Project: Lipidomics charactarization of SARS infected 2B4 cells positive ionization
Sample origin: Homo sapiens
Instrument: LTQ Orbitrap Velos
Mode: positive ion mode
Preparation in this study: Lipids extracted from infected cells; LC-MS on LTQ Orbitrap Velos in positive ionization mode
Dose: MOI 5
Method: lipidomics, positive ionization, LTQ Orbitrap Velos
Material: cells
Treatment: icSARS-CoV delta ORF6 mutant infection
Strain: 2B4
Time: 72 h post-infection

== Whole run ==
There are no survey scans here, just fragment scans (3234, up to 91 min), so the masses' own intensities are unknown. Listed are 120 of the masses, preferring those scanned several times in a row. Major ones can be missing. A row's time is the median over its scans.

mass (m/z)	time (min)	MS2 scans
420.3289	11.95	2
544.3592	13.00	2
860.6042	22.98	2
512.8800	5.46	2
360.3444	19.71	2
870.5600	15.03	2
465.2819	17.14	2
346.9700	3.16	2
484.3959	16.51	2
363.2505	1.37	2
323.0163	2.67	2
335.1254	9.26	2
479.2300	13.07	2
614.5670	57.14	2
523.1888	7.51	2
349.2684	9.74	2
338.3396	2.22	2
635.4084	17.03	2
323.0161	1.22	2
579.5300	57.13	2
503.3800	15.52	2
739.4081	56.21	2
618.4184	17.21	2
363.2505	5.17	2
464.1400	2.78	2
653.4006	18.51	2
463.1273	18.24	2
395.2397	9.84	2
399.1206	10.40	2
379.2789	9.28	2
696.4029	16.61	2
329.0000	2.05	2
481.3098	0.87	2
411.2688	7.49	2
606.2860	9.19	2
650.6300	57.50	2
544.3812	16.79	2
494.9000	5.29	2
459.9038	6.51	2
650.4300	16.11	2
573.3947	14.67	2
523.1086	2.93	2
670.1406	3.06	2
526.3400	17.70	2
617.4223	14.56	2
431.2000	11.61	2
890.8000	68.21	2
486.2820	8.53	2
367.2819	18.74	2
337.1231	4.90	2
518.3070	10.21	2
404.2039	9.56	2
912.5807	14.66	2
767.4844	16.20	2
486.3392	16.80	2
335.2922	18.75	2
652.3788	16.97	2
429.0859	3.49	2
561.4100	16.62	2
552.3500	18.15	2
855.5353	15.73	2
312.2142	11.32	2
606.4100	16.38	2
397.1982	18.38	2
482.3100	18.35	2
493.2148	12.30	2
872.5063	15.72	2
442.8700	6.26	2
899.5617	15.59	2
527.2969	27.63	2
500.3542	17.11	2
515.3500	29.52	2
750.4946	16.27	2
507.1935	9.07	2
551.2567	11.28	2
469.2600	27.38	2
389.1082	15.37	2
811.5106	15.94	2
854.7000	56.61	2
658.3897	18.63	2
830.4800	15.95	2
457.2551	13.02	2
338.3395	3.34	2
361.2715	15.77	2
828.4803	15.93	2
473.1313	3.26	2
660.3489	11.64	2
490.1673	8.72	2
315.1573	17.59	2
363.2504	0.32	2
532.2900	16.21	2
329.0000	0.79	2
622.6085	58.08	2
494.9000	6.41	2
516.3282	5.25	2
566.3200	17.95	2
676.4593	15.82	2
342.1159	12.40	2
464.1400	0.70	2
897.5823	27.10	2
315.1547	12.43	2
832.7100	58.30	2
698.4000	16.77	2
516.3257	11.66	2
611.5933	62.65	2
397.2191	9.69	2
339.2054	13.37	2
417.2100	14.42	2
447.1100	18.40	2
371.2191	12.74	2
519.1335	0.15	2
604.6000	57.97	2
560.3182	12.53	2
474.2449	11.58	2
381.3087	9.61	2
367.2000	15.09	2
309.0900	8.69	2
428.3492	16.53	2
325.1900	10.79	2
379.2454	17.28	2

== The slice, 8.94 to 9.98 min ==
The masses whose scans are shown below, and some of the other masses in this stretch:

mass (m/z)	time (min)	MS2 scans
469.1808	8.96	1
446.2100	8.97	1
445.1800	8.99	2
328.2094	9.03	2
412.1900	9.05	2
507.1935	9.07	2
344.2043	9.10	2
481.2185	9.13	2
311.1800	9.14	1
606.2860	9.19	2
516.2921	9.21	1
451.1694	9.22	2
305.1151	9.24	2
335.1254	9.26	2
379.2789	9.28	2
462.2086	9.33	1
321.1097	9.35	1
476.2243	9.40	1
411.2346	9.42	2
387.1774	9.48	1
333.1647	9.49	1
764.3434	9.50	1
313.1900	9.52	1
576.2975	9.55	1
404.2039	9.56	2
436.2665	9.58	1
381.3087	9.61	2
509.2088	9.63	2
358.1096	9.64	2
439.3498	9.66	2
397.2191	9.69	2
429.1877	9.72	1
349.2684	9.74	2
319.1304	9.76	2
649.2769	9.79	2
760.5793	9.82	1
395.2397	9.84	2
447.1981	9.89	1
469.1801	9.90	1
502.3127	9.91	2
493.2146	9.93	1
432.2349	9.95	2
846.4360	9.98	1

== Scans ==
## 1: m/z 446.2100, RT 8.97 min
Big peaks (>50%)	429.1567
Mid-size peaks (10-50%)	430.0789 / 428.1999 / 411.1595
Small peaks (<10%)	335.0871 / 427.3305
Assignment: Tentative composition C24H32NO7+. This scan alone may not settle the call. Much of the strong signal is not assigned to this ion.

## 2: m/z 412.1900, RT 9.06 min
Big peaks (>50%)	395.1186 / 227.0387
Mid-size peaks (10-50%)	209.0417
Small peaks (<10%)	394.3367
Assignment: Composition C21H31ClNO5+; not identified further. This scan alone may not settle the call. Much of the strong signal is not assigned to this ion.

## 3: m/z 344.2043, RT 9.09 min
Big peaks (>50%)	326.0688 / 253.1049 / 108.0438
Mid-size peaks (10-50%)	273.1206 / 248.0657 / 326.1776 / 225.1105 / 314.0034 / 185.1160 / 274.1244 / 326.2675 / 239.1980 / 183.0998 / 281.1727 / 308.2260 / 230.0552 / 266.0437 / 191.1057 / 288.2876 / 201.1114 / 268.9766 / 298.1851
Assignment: Tentative composition C17H30NO6+. This scan alone may not settle the call.

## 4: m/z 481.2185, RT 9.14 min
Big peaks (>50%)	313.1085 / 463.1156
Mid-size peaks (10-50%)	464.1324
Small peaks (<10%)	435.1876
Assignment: C28H33O7+; most likely C28H32O7 as [M+H]+. No structure assigned. Estimated probability 0.87. Class: Benzene and substituted derivatives. This scan alone may not settle the call.
Assigned peaks:
- 313.1085 C18H17O5+
Possible structures for C28H32O7 [M+H]+ (probability):
- CC(C)(c1ccc(OCC(O)CO)cc1)c1ccc(OCC(O)COc2ccc(C=O)cc2)cc1 (in silico) (0.16)
- something else (0.84)

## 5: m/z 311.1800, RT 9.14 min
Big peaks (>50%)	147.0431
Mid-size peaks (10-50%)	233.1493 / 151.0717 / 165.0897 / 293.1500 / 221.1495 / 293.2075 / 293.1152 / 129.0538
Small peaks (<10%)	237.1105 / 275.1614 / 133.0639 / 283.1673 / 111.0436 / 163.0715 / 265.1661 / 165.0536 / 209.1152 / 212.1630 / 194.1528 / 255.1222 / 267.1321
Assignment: Tentative composition C17H27O5+. This scan alone may not settle the call. Estimated probability 0.64.
Assigned peaks:
- 111.0436 C6H7O2+
- 129.0538 C6H9O3+
- 133.0639 C9H9O+
- 147.0431 C9H7O2+
- 165.0536 C9H9O3+
- 165.0897 C10H13O2+
- 209.1152 C12H17O3+
- 237.1105 C13H17O4+
- 255.1222 C13H19O5+
- 275.1614 C17H23O3+

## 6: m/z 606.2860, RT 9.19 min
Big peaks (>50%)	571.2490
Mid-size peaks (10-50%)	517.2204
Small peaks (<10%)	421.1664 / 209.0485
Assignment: Tentative composition C31H44NO11+. Estimated probability 0.53.
Assigned peaks:
- 421.1664 C18H29O11+
- 517.2204 C31H33O7+
- 571.2490 C31H39O10+

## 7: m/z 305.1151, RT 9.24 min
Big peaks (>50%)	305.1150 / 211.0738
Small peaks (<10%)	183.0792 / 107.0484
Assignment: C20H17O3+; most likely C20H16O3 as [M+H]+. No structure assigned. Estimated probability 0.90.
Assigned peaks:
- 107.0484 C7H7O+
- 183.0792 C13H11O+
- 211.0738 C14H11O2+
- 305.1150 precursor
Possible structures for C20H16O3 [M+H]+ (probability):
- 4-[2,2-bis(4-hydroxyphenyl)ethenyl]phenol, Oc1ccc(C=C(c2ccc(O)cc2)c2ccc(O)cc2)cc1 (0.19)
- Cc1cc(C(=C2C=CC(=O)C=C2)c2ccc(O)cc2)ccc1O (0.14)
- something else (0.67)

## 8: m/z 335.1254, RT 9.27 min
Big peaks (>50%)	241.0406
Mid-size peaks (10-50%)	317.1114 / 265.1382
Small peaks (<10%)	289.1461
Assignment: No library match. Ranked ion formulas (unconfirmed): C16H20ClN4O2+, score 0.34.

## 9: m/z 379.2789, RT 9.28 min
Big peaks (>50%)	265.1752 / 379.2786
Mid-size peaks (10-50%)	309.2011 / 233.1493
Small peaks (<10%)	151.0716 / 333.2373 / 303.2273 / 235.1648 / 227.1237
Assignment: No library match. Ranked ion formulas (unconfirmed): C18H39N2O6+, score 0.60. Under C18H39N2O6+: fragment formulas: 333.2373 C16H33N2O5+, 309.2011 C13H29N2O6+, 303.2273 C15H31N2O4+, 265.1752 C11H25N2O5+, 235.1648 C10H23N2O4+, 233.1493 C10H21N2O4+, 227.1237 C7H19N2O6+, 151.0716 C4H11N2O4+.

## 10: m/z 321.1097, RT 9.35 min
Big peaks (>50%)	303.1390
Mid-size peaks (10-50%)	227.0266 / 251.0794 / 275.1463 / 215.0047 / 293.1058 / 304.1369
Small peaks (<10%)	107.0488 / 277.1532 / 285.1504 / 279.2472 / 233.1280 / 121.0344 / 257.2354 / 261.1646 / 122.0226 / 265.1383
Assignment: Tentative composition C20H17O4+. This scan alone may not settle the call. Much of the strong signal is not assigned to this ion.

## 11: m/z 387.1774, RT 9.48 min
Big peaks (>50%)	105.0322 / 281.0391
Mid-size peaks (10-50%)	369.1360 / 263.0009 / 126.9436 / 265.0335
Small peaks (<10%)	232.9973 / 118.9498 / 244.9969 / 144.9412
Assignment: Tentative composition C22H27O6+. This scan alone may not settle the call. Much of the strong signal is not assigned to this ion.

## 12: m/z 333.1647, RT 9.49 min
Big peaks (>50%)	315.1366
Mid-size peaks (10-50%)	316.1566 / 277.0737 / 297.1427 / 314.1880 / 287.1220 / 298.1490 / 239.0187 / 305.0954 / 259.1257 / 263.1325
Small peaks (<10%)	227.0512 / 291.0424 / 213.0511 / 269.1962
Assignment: Tentative composition C17H26NaO5+. This scan alone may not settle the call. Much of the strong signal is not assigned to this ion.

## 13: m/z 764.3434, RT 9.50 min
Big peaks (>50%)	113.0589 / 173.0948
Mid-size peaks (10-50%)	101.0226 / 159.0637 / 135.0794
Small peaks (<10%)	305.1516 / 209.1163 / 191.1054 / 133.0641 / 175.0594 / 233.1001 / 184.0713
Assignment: C38H54NO15+; most likely C38H50O15 as [M+NH4]+. No structure assigned. Estimated probability 0.72.
Assigned peaks:
- 101.0226 C4H5O3+
- 113.0589 C6H9O2+
- 133.0641 C9H9O+
- 135.0794 C9H11O+
- 159.0637 C7H11O4+
- 173.0948 C12H13O+
- 175.0594 C7H11O5+
- 191.1054 C12H15O2+
- 209.1163 C12H17O3+
- 233.1001 C10H17O6+
- 305.1516 C21H21O2+

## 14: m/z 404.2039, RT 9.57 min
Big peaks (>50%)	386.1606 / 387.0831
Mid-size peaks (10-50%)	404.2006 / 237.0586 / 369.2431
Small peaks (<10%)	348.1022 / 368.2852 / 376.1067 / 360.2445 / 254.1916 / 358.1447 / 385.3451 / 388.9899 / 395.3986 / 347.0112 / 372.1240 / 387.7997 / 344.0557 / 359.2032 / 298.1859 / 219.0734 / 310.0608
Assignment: Tentative composition C22H30NO6+. This scan alone may not settle the call. Much of the strong signal is not assigned to this ion.

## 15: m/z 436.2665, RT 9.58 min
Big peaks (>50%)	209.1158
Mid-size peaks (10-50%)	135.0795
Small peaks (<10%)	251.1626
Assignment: [M+NH4]+ of C24H34O6, probably CC(C)OCC(O)COc1ccc(C(C)(C)c2ccc(OCC(O)CO)cc2)cc1. Estimated probability 0.78. Class: Benzene and substituted derivatives.
Assigned peaks:
- 135.0795 C9H11O+
- 209.1158 C12H17O3+
- 251.1626 C15H23O3+ from *C(C)(C)c1ccc(OCC(O)COC(C)C)cc1
Possible structures for C24H34O6 [M+NH4]+ (probability):
- CC(C)OCC(O)COc1ccc(C(C)(C)c2ccc(OCC(O)CO)cc2)cc1 (0.78)
- something else (0.22)

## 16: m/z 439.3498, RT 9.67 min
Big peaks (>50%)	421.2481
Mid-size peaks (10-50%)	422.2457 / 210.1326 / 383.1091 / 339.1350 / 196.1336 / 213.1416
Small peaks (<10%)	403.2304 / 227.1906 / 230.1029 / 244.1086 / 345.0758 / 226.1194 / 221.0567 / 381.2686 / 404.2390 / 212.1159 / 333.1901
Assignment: Composition C25H47N2O4+; not identified further. This scan alone may not settle the call. Much of the strong signal is not assigned to this ion.

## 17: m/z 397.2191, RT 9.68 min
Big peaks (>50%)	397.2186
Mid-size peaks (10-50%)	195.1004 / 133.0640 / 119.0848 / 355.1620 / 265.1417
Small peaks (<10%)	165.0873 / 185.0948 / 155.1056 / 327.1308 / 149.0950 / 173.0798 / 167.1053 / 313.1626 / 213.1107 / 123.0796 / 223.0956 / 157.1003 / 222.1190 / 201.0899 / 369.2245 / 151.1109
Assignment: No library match. Ranked ion formulas (unconfirmed): C21H33O7+, score 0.28. Precursor loses CO to 369.2245.

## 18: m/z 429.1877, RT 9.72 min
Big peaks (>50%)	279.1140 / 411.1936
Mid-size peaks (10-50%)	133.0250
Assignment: Tentative composition C24H29O7+. This scan alone may not settle the call. Estimated probability 0.75.
Assigned peaks:
- 279.1140 C22H15+

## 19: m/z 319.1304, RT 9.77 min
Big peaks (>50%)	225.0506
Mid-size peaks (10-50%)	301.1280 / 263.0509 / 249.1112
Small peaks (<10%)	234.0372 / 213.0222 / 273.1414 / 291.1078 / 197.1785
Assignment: Tentative composition C21H19O3+. This scan alone may not settle the call. Much of the strong signal is not assigned to this ion.

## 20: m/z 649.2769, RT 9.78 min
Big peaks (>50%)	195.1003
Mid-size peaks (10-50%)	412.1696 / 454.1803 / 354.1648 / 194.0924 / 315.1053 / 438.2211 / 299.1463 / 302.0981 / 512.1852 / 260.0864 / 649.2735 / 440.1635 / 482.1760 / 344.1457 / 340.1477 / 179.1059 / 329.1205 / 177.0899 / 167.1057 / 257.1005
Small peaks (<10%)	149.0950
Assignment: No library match. Ranked ion formulas (unconfirmed): C40H41O8+, score 0.12.

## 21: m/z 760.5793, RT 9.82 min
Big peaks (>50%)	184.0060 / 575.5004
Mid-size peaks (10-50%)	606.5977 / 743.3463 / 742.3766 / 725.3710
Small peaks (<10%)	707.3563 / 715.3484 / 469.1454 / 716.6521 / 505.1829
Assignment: Tentative composition C42H83NO8P+. Estimated probability 0.69. Class: Glycerophospholipids.
Assigned peaks:
- 575.5004 C37H67O4+

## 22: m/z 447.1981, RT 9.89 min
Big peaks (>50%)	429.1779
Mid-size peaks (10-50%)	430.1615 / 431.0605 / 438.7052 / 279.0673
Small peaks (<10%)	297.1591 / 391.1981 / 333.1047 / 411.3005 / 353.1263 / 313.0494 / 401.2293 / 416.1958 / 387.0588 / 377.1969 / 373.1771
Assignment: Tentative composition C24H31O8+. This scan alone may not settle the call. Much of the strong signal is not assigned to this ion.

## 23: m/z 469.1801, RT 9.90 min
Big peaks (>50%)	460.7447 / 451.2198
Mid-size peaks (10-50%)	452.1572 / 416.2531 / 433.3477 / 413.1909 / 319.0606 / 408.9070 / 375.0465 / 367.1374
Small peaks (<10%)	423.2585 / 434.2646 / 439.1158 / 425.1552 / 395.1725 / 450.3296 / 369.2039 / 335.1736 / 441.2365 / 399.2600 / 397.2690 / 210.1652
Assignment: Tentative composition C24H30NaO8+. This scan alone may not settle the call.

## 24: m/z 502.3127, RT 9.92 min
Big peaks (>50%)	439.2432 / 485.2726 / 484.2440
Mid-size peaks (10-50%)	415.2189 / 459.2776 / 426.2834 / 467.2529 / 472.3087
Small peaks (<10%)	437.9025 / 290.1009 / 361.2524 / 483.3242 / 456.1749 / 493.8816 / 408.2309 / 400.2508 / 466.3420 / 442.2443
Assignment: Composition C29H44NO6+; not identified further. This scan alone may not settle the call.

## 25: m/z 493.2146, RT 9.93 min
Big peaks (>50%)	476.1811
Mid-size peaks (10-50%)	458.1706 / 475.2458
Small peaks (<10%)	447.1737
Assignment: Tentative composition C24H33N2O9+. This scan alone may not settle the call.

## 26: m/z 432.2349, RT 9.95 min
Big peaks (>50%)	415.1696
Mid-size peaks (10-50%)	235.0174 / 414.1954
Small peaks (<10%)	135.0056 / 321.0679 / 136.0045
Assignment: Tentative composition C24H34NO6+. This scan alone may not settle the call. Much of the strong signal is not assigned to this ion.

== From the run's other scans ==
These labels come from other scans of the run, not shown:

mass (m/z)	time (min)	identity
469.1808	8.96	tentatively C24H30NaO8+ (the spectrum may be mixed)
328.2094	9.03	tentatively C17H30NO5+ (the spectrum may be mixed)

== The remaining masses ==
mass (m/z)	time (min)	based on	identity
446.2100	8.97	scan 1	tentatively C24H32NO7+ (the spectrum may be mixed)
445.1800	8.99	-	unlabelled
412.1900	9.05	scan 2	probably C21H31ClNO5+ (the spectrum may be mixed)
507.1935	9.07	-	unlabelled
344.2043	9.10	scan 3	tentatively C17H30NO6+
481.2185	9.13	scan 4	probably C28H32O7 [M+H]+
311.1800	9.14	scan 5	tentatively C17H27O5+
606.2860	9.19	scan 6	tentatively C31H44NO11+
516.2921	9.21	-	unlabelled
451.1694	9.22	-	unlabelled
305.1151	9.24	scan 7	probably C20H16O3 [M+H]+
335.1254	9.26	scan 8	unlabelled
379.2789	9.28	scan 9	unlabelled
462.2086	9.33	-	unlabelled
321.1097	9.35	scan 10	tentatively C20H17O4+ (the spectrum may be mixed)
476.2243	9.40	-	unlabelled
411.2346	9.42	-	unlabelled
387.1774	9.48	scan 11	tentatively C22H27O6+ (the spectrum may be mixed)
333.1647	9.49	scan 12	tentatively C17H26NaO5+ (the spectrum may be mixed)
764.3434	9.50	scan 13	probably C38H50O15 [M+NH4]+
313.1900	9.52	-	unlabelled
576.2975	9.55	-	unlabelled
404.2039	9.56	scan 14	tentatively C22H30NO6+ (the spectrum may be mixed)
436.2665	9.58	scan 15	likely CC(C)OCC(O)COc1ccc(C(C)(C)c2ccc(OCC(O)CO)cc2)cc1, C24H34O6 [M+NH4]+, usually a lab contaminant
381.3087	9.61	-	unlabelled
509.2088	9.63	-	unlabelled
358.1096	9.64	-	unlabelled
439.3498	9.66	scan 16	probably C25H47N2O4+ (the spectrum may be mixed)
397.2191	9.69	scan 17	unlabelled
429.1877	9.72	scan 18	tentatively C24H29O7+
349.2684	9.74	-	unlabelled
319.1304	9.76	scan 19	tentatively C21H19O3+ (the spectrum may be mixed)
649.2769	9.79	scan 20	unlabelled
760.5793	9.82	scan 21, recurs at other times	tentatively C42H83NO8P+ (perhaps background, or a peak's tail)
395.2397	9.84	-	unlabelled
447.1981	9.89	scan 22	tentatively C24H31O8+ (the spectrum may be mixed)
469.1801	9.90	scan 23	tentatively C24H30NaO8+
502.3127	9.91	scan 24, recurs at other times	probably C29H44NO6+ (perhaps background, or a peak's tail)
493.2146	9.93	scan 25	tentatively C24H33N2O9+
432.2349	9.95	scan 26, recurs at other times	tentatively C24H34NO6+ (the spectrum may be mixed) (perhaps background, or a peak's tail)
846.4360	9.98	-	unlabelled